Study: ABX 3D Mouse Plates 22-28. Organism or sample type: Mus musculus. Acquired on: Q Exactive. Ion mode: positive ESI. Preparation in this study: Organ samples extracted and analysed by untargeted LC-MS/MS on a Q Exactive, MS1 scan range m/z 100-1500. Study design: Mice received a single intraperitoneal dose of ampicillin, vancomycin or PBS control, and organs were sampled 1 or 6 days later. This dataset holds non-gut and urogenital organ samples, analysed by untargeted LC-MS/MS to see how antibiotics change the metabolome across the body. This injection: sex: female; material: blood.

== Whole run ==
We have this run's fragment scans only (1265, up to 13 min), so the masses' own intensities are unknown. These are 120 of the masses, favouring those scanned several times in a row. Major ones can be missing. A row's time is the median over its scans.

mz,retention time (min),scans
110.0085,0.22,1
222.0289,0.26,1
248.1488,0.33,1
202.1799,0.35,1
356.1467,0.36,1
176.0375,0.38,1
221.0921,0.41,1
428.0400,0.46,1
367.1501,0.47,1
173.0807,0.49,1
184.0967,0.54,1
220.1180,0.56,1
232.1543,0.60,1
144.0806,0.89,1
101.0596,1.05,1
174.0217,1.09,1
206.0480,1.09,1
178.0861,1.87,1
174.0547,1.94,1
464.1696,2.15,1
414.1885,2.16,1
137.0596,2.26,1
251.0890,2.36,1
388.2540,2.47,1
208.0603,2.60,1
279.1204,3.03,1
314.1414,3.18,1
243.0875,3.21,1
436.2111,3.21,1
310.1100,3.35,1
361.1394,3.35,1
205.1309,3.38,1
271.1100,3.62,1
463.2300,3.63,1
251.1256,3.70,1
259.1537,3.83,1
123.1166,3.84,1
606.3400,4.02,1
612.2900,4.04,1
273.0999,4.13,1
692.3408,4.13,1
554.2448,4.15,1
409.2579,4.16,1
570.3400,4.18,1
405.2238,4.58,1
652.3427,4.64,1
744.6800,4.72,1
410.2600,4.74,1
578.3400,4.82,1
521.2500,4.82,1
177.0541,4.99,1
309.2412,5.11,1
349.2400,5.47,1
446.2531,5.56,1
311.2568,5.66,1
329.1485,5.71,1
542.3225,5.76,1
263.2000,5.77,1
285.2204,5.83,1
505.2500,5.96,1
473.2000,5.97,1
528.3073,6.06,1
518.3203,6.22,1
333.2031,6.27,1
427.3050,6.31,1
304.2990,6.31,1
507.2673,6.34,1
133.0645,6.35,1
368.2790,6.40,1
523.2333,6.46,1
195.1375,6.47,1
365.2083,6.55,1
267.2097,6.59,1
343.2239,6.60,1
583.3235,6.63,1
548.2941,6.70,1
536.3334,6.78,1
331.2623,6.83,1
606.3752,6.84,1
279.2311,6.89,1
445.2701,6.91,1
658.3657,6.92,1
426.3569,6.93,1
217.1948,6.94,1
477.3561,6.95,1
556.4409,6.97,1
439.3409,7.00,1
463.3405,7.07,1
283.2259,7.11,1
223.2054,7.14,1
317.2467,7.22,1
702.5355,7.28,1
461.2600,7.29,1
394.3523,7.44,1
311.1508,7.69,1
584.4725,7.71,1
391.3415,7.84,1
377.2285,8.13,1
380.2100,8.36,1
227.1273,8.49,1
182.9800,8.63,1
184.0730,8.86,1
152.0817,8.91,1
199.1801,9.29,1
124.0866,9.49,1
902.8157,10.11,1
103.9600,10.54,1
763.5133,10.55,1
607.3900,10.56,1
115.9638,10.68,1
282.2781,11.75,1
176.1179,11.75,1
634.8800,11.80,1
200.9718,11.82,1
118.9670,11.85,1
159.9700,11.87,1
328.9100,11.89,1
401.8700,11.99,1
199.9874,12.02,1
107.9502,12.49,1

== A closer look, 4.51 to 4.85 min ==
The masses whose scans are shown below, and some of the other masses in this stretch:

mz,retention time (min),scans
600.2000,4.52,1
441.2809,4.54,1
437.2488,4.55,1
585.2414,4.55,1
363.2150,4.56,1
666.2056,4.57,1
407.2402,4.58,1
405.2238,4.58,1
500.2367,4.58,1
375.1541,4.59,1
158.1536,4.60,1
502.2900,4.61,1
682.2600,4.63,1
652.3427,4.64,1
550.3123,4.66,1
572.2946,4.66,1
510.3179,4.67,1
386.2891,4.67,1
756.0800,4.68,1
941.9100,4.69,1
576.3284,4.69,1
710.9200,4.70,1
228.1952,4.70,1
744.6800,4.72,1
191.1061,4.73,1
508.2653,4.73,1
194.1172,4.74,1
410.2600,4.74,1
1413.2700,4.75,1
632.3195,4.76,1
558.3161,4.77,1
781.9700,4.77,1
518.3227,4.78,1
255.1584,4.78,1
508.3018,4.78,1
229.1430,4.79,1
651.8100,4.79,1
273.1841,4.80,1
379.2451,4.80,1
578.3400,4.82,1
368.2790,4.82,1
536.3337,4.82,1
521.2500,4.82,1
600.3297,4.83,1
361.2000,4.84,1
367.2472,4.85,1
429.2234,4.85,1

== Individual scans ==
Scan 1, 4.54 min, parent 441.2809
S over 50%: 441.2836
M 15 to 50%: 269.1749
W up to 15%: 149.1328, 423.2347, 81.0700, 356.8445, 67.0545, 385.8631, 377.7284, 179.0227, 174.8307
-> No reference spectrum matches. No confident formula. Low-mass fragments fit 149.1328 C11H17+, 81.0700 C6H9+, 67.0545 C5H7+.

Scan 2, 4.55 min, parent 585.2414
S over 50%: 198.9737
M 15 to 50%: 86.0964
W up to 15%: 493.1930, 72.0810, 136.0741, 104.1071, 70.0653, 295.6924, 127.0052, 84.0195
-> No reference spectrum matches. No confident formula. Low-mass fragments fit 104.1071 C5H14NO+, 86.0964 C5H12N+, 72.0810 C4H10N+, 70.0653 C4H8N+. Commonly read as 86.0964 (leucine or isoleucine immonium), though other structures fit.

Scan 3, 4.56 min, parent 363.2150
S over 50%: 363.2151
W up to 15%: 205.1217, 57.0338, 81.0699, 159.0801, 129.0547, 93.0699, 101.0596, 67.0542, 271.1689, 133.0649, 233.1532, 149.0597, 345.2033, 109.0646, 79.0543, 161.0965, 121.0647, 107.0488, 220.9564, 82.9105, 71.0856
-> Tentative composition C21H31O5+. (p = 0.79).
Fragment ions:
57.0338 C3H5O+
67.0542 C5H7+
71.0856 C5H11+
79.0543 C6H7+
81.0699 C6H9+
93.0699 C7H9+
101.0596 C5H9O2+
107.0488 C7H7O+
109.0646 C7H9O+
121.0647 C8H9O+
129.0547 C6H9O3+
133.0649 C9H9O+
149.0597 C9H9O2+
159.0801 C11H11O+
161.0965 C11H13O+
205.1217 C13H17O2+
233.1532 C15H21O2+
271.1689 C18H23O2+ loss of C3H8O3
363.2151 C21H31O5+ (precursor)

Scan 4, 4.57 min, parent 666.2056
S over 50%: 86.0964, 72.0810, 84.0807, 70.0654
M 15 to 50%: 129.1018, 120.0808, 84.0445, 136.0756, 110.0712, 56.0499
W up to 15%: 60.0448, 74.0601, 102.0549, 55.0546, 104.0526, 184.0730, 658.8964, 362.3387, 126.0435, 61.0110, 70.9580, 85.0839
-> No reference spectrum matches. No confident formula. Low-mass fragments fit 136.0756 C8H10NO+, 120.0808 C8H10N+, 110.0712 C5H8N3+, 102.0549 C4H8NO2+, 86.0964 C5H12N+, 84.0807 C5H10N+, 84.0445 C4H6NO+, 74.0601 C3H8NO+, 72.0810 C4H10N+, 70.0654 C4H8N+, 60.0448 C2H6NO+, 56.0499 C3H6N+, 55.0546 C4H7+. Commonly read as 136.0756 (tyrosine immonium), 120.0808 (phenylalanine immonium), 110.0712 (histidine immonium), though other structures fit.

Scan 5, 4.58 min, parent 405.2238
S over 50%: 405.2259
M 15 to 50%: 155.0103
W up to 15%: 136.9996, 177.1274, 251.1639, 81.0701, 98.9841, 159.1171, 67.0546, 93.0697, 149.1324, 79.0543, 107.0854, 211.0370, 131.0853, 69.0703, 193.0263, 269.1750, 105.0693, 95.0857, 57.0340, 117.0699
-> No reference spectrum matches. Candidate ion formulas, none certain: C21H34NaO6+, score 0.19. Low-mass fragments fit 159.1171 C12H15+, 149.1324 C11H17+, 131.0853 C10H11+, 117.0699 C9H9+, 107.0854 C8H11+, 105.0693 C8H9+, 95.0857 C7H11+, 93.0697 C7H9+, 81.0701 C6H9+, 79.0543 C6H7+, 69.0703 C5H9+, 67.0546 C5H7+, 57.0340 C3H5O+.

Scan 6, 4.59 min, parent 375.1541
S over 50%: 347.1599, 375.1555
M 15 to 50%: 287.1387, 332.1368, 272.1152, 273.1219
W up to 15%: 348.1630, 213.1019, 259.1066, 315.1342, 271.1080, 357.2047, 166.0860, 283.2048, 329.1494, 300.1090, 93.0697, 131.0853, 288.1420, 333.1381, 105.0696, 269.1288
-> Likely formula C19H22N2O6 ([M+H]+, ion C19H23N2O6+). (p = 0.85).
Fragment ions:
166.0860 C9H12NO2+
213.1019 C13H13N2O+
259.1066 C14H15N2O3+
271.1080 C15H15N2O3+
272.1152 C15H16N2O3+•
273.1219 C15H17N2O3+
287.1387 C16H19N2O3+ loss of C3H4O3
315.1342 C17H19N2O4+ loss of C2H4O2
329.1494 C18H21N2O4+ loss of CH2O2
332.1368 C17H20N2O5+•
347.1599 C18H23N2O5+ loss of CO
375.1555 C19H23N2O6+ (precursor)
Candidates for C19H22N2O6 [M+H]+, with the chance of each:
Cc1c(C=O)[nH]c(Cc2[nH]c(C=O)c(C)c2CCC(=O)O)c1CCC(=O)O 0.27
COC(=O)CCc1c(C=O)[nH]c(C=C2NC(=O)C(CCC(=O)O)=C2C)c1C (in silico) 0.04
COC(=O)CCc1c(C=C2NC(=O)C(C)=C2CCC(=O)O)[nH]c(C=O)c1C (in silico) 0.03
other 0.66

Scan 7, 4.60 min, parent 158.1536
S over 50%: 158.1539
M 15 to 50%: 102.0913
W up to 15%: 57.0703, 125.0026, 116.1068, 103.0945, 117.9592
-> Likely formula C9H19NO ([M+H]+, ion C9H20NO+). (p = 0.98).
Fragment ions:
57.0703 C4H9+
102.0913 C5H12NO+ loss of C4H8
158.1539 C9H20NO+ (precursor)

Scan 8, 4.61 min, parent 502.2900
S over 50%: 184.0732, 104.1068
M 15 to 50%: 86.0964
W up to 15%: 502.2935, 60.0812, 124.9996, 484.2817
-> [M+H]+ of LPC 17:4, C25H44NO7P (rule-based lipid annotation).
Fragment ions:
60.0812 C3H10N+
86.0964 C5H12N+
104.1068 C5H14NO+
124.9996 C2H6O4P+
184.0732 C5H15NO4P+
484.2817 C25H43NO6P+ loss of H2O
502.2935 C25H45NO7P+ (precursor)

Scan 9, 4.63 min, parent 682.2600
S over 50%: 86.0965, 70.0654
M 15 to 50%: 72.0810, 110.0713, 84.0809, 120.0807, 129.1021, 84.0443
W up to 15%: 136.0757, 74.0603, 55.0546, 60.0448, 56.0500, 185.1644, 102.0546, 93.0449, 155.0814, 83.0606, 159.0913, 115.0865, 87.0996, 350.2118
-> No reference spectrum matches. Candidate ion formulas, none certain: C34H40N3O12+, score 0.11. Low-mass fragments fit 136.0757 C8H10NO+, 129.1021 C6H13N2O+, 120.0807 C8H10N+, 110.0713 C5H8N3+, 86.0965 C5H12N+, 84.0809 C5H10N+, 84.0443 C4H6NO+, 74.0603 C3H8NO+, 72.0810 C4H10N+, 70.0654 C4H8N+, 60.0448 C2H6NO+, 56.0500 C3H6N+, 55.0546 C4H7+. Commonly read as 120.0807 (phenylalanine immonium), 110.0713 (histidine immonium), 86.0965 (leucine or isoleucine immonium), though other structures fit.

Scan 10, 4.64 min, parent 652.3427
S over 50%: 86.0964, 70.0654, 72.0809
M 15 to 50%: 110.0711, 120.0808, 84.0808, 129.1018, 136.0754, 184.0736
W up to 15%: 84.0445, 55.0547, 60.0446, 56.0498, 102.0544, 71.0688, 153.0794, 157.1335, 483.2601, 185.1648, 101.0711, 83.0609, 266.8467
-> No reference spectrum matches. No confident formula. Low-mass fragments fit 136.0754 C8H10NO+, 120.0808 C8H10N+, 110.0711 C5H8N3+, 102.0544 C4H8NO2+, 86.0964 C5H12N+, 84.0808 C5H10N+, 84.0445 C4H6NO+, 72.0809 C4H10N+, 70.0654 C4H8N+, 60.0446 C2H6NO+, 56.0498 C3H6N+, 55.0547 C4H7+. Commonly read as 136.0754 (tyrosine immonium), 120.0808 (phenylalanine immonium), 110.0711 (histidine immonium), though other structures fit.

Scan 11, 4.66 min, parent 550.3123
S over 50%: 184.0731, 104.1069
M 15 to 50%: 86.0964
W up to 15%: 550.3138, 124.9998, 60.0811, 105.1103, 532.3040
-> The ion is C26H49NO9P+. (p = 0.93). Class: Glycerophospholipids.
Fragment ions:
60.0811 C3H10N+
86.0964 C5H12N+
104.1069 C5H14NO+
124.9998 C2H6O4P+
184.0731 C5H15NO4P+
550.3138 C26H49NO9P+ (precursor)

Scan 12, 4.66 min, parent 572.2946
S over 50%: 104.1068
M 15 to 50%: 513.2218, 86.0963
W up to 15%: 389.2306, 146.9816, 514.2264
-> Tentative composition C26H48NNaO9P+. (p = 0.56).
Fragment ions:
86.0963 C5H12N+
104.1068 C5H14NO+
146.9816 C2H5NaO4P+
513.2218 C23H39NaO9P+ loss of C3H9N

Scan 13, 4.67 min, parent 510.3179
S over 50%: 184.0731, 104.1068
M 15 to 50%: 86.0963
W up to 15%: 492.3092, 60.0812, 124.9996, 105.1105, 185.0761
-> Tentatively the lipid LPC 16:1;O (C24H48NO8P, [M+H]+). (p = 0.95).
Fragment ions:
60.0812 C3H10N+
86.0963 C5H12N+
104.1068 C5H14NO+
184.0731 C5H15NO4P+
492.3092 C24H47NO7P+ loss of H2O

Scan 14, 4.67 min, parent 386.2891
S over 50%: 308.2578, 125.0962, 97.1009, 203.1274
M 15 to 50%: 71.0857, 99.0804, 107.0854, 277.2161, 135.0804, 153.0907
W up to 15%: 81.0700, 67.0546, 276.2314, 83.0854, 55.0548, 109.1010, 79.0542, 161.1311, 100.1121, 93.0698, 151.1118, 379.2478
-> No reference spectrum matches. Candidate ion formulas, none certain: C21H40NO5+, score 0.90. Assuming C21H40NO5+: assigned product ions: 308.2578 C19H34NO2+, 277.2161 C18H29O2+, 276.2314 C18H30NO+, 203.1274 C10H19O4+, 153.0907 C9H13O2+, 151.1118 C10H15O+, 135.0804 C9H11O+, 125.0962 C8H13O+, 109.1010 C8H13+, 107.0854 C8H11+, 100.1121 C6H14N+, 99.0804 C6H11O+, 97.1009 C7H13+, 93.0698 C7H9+, 83.0854 C6H11+, 81.0700 C6H9+, 79.0542 C6H7+, 71.0857 C5H11+, 67.0546 C5H7+, 55.0548 C4H7+.

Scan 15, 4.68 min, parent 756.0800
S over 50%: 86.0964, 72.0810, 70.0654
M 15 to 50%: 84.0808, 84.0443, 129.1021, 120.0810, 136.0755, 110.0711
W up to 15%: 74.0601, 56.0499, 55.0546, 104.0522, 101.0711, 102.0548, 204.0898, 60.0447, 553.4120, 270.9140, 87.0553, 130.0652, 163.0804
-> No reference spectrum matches. No confident formula. Low-mass fragments fit 136.0755 C8H10NO+, 129.1021 C6H13N2O+, 120.0810 C8H10N+, 110.0711 C5H8N3+, 101.0711 C4H9N2O+, 86.0964 C5H12N+, 84.0808 C5H10N+, 84.0443 C4H6NO+, 74.0601 C3H8NO+, 72.0810 C4H10N+, 70.0654 C4H8N+, 56.0499 C3H6N+, 55.0546 C4H7+. Commonly read as 136.0755 (tyrosine immonium), 120.0810 (phenylalanine immonium), 110.0711 (histidine immonium), though other structures fit.

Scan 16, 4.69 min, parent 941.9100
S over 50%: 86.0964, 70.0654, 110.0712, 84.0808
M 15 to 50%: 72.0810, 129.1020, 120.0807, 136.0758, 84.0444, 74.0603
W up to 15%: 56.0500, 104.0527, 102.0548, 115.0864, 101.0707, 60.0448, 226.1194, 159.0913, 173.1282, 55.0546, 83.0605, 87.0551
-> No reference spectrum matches. No confident formula. Low-mass fragments fit 136.0758 C8H10NO+, 129.1020 C6H13N2O+, 120.0807 C8H10N+, 115.0864 C5H11N2O+, 110.0712 C5H8N3+, 102.0548 C4H8NO2+, 101.0707 C4H9N2O+, 86.0964 C5H12N+, 84.0808 C5H10N+, 84.0444 C4H6NO+, 74.0603 C3H8NO+, 72.0810 C4H10N+, 70.0654 C4H8N+, 60.0448 C2H6NO+, 56.0500 C3H6N+. Commonly read as 136.0758 (tyrosine immonium), 120.0807 (phenylalanine immonium), 110.0712 (histidine immonium), though other structures fit.

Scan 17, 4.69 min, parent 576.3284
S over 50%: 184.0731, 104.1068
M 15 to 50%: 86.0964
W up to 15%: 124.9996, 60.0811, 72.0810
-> Likely formula C28H50NO9P ([M+H]+, ion C28H51NO9P+). (p = 0.98). Class: Glycerophospholipids.
Fragment ions:
60.0811 C3H10N+
86.0964 C5H12N+
104.1068 C5H14NO+
124.9996 C2H6O4P+
184.0731 C5H15NO4P+

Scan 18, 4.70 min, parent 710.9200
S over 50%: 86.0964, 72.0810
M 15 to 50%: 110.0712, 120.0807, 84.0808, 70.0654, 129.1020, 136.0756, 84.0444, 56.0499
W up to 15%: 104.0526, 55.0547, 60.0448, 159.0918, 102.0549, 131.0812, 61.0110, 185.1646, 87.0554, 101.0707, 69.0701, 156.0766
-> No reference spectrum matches. No confident formula. Low-mass fragments fit 159.0918 C10H11N2+, 156.0766 C6H10N3O2+, 136.0756 C8H10NO+, 131.0812 C5H11N2O2+, 129.1020 C6H13N2O+, 120.0807 C8H10N+, 110.0712 C5H8N3+, 102.0549 C4H8NO2+, 101.0707 C4H9N2O+, 87.0554 C3H7N2O+, 86.0964 C5H12N+, 84.0808 C5H10N+, 84.0444 C4H6NO+, 72.0810 C4H10N+, 70.0654 C4H8N+, 69.0701 C5H9+, 60.0448 C2H6NO+, 56.0499 C3H6N+, 55.0547 C4H7+. Commonly read as 136.0756 (tyrosine immonium), 120.0807 (phenylalanine immonium), 110.0712 (histidine immonium), though other structures fit.

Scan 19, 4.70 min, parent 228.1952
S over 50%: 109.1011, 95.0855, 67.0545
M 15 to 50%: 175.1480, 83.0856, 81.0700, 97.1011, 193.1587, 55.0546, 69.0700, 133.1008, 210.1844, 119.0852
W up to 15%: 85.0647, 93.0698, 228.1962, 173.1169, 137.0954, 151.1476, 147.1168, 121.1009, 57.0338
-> The ion is C13H26NO2+. (p = 1.00).
Fragment ions:
55.0546 C4H7+
57.0338 C3H5O+
67.0545 C5H7+
69.0700 C5H9+
81.0700 C6H9+
83.0856 C6H11+
85.0647 C5H9O+
93.0698 C7H9+
95.0855 C7H11+
97.1011 C7H13+
109.1011 C8H13+
119.0852 C9H11+
121.1009 C9H13+
133.1008 C10H13+
147.1168 C11H15+
151.1476 C11H19+ loss of C2H7NO2
175.1480 C13H19+ loss of 2 H2O + NH3
193.1587 C13H21O+ loss of H2O + NH3
210.1844 C13H24NO+ loss of H2O
228.1962 C13H26NO2+ (precursor)

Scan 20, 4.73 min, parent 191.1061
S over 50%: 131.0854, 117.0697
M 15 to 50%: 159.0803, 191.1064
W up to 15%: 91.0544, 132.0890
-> The ion is C12H15O2+. (p = 1.00).
Fragment ions:
91.0544 C7H7+
117.0697 C9H9+ loss of C3H6O2
131.0854 C10H11+ loss of C2H4O2
159.0803 C11H11O+ loss of CH4O
191.1064 C12H15O2+ (precursor)

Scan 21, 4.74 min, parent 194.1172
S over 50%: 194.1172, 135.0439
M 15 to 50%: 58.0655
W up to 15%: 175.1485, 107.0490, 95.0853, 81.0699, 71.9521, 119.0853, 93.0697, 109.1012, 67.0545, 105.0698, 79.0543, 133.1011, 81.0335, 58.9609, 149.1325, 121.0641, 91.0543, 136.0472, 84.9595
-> The ion is C11H16NO2+. (p = 1.00).
Fragment ions:
58.0655 C3H8N+
81.0699 C6H9+
93.0697 C7H9+
95.0853 C7H11+ loss of C4H5NO2
107.0490 C7H7O+ loss of C4H9NO
119.0853 C9H11+ loss of C2H5NO2
135.0439 C8H7O2+ loss of C3H9N
194.1172 C11H16NO2+ (precursor)

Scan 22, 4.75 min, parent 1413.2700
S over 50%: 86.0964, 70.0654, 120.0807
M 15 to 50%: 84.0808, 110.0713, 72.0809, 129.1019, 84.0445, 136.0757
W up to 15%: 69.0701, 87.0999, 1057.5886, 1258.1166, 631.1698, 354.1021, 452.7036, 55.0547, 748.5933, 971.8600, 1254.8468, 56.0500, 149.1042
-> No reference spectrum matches. No confident formula. Low-mass fragments fit 136.0757 C8H10NO+, 129.1019 C6H13N2O+, 120.0807 C8H10N+, 110.0713 C5H8N3+, 86.0964 C5H12N+, 84.0808 C5H10N+, 84.0445 C4H6NO+, 72.0809 C4H10N+, 70.0654 C4H8N+, 69.0701 C5H9+. Commonly read as 136.0757 (tyrosine immonium), 120.0807 (phenylalanine immonium), 110.0713 (histidine immonium), though other structures fit.

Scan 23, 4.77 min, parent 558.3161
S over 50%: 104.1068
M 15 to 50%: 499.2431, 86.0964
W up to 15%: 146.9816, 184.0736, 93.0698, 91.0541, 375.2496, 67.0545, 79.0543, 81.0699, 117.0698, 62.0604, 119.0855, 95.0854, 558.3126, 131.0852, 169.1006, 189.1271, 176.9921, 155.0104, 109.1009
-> Likely formula C26H50NO8P ([M+Na]+, ion C26H50NNaO8P+). (p = 0.93). Class: Glycerophospholipids.
Fragment ions:
67.0545 C5H7+
79.0543 C6H7+
81.0699 C6H9+
86.0964 C5H12N+
91.0541 C7H7+
93.0698 C7H9+
104.1068 C5H14NO+
146.9816 C2H5NaO4P+
375.2496 C21H36NaO4+
499.2431 C23H41NaO8P+ loss of C3H9N
558.3126 C26H50NNaO8P+ (precursor)

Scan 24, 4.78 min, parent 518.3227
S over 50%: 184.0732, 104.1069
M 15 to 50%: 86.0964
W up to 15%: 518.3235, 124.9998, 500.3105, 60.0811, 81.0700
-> Elutes with scan 23, and the two masses fit one molecule, C26H50NO8P, as [M+Na]+ there and [M+H-H2O]+ here. Without that clue: LPC 18:3, C26H48NO7P, [M+H]+; lysophosphatidylcholine by its class-specific fragments.
Fragment ions:
86.0964 C5H12N+
104.1069 C5H14NO+
124.9998 C2H6O4P+
184.0732 C5H15NO4P+
518.3235 C26H49NO7P+ (precursor)

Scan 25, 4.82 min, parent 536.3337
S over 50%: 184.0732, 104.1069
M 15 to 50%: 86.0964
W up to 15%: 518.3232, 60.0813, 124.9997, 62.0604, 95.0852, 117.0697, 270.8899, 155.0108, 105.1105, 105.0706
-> Comes out with scan 23, and together they fit one molecule, C26H50NO8P, as [M+Na]+ there and [M+H]+ here. Tentatively the lipid LPC 18:2;O (C26H50NO8P, [M+H]+). (p = 0.95).
Fragment ions:
86.0964 C5H12N+
104.1069 C5H14NO+
184.0732 C5H15NO4P+
518.3232 C26H49NO7P+ loss of H2O

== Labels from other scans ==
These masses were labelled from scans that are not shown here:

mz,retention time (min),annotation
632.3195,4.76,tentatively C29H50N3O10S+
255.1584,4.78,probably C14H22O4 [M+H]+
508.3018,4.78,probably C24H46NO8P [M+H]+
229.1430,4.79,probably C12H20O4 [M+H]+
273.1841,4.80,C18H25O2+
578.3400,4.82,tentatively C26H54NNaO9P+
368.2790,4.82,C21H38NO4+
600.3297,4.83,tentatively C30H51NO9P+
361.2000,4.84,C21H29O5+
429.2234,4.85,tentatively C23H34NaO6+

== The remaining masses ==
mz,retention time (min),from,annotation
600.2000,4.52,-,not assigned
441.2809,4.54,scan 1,not assigned
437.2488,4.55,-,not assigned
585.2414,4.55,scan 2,not assigned
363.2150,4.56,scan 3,tentatively C21H31O5+
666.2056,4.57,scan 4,not assigned
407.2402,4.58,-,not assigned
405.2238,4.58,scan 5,not assigned
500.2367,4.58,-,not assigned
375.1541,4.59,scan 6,probably C19H22N2O6 [M+H]+
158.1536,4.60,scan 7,probably C9H19NO [M+H]+
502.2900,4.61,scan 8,"LPC 17:4, C25H44NO7P [M+H]+"
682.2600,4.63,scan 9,not assigned
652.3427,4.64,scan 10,not assigned
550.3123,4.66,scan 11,C26H49NO9P+
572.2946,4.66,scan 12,tentatively C26H48NNaO9P+
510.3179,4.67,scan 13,"tentatively LPC 16:1;O, C24H48NO8P [M+H]+"
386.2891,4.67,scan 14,not assigned
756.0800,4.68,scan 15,not assigned
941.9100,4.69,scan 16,not assigned
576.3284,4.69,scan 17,probably C28H50NO9P [M+H]+
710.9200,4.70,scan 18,not assigned
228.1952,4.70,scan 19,C13H26NO2+
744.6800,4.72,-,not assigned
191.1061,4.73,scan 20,C12H15O2+
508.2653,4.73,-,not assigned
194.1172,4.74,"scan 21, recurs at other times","C11H16NO2+ (perhaps background, or a peak's tail)"
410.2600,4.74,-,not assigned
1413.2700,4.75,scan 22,not assigned
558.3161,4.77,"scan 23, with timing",probably [M+Na]+ of the molecule that gives 536.3337 (tentatively LPC 18:2;O)
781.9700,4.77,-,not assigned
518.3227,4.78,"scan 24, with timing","LPC 18:3, C26H48NO7P [M+H]+, though it may just be [M+H-H2O]+ of the molecule that gives 536.3337 (tentatively LPC 18:2;O)"
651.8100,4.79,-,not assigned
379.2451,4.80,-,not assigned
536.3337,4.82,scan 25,"tentatively LPC 18:2;O, C26H50NO8P [M+H]+"
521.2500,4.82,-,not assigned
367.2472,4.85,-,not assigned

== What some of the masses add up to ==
- At 4.82 min, 2 masses probably come from one molecule, tentatively LPC 18:2;O (C26H50NO8P): 536.3337 [M+H]+ and 558.3161 [M+Na]+.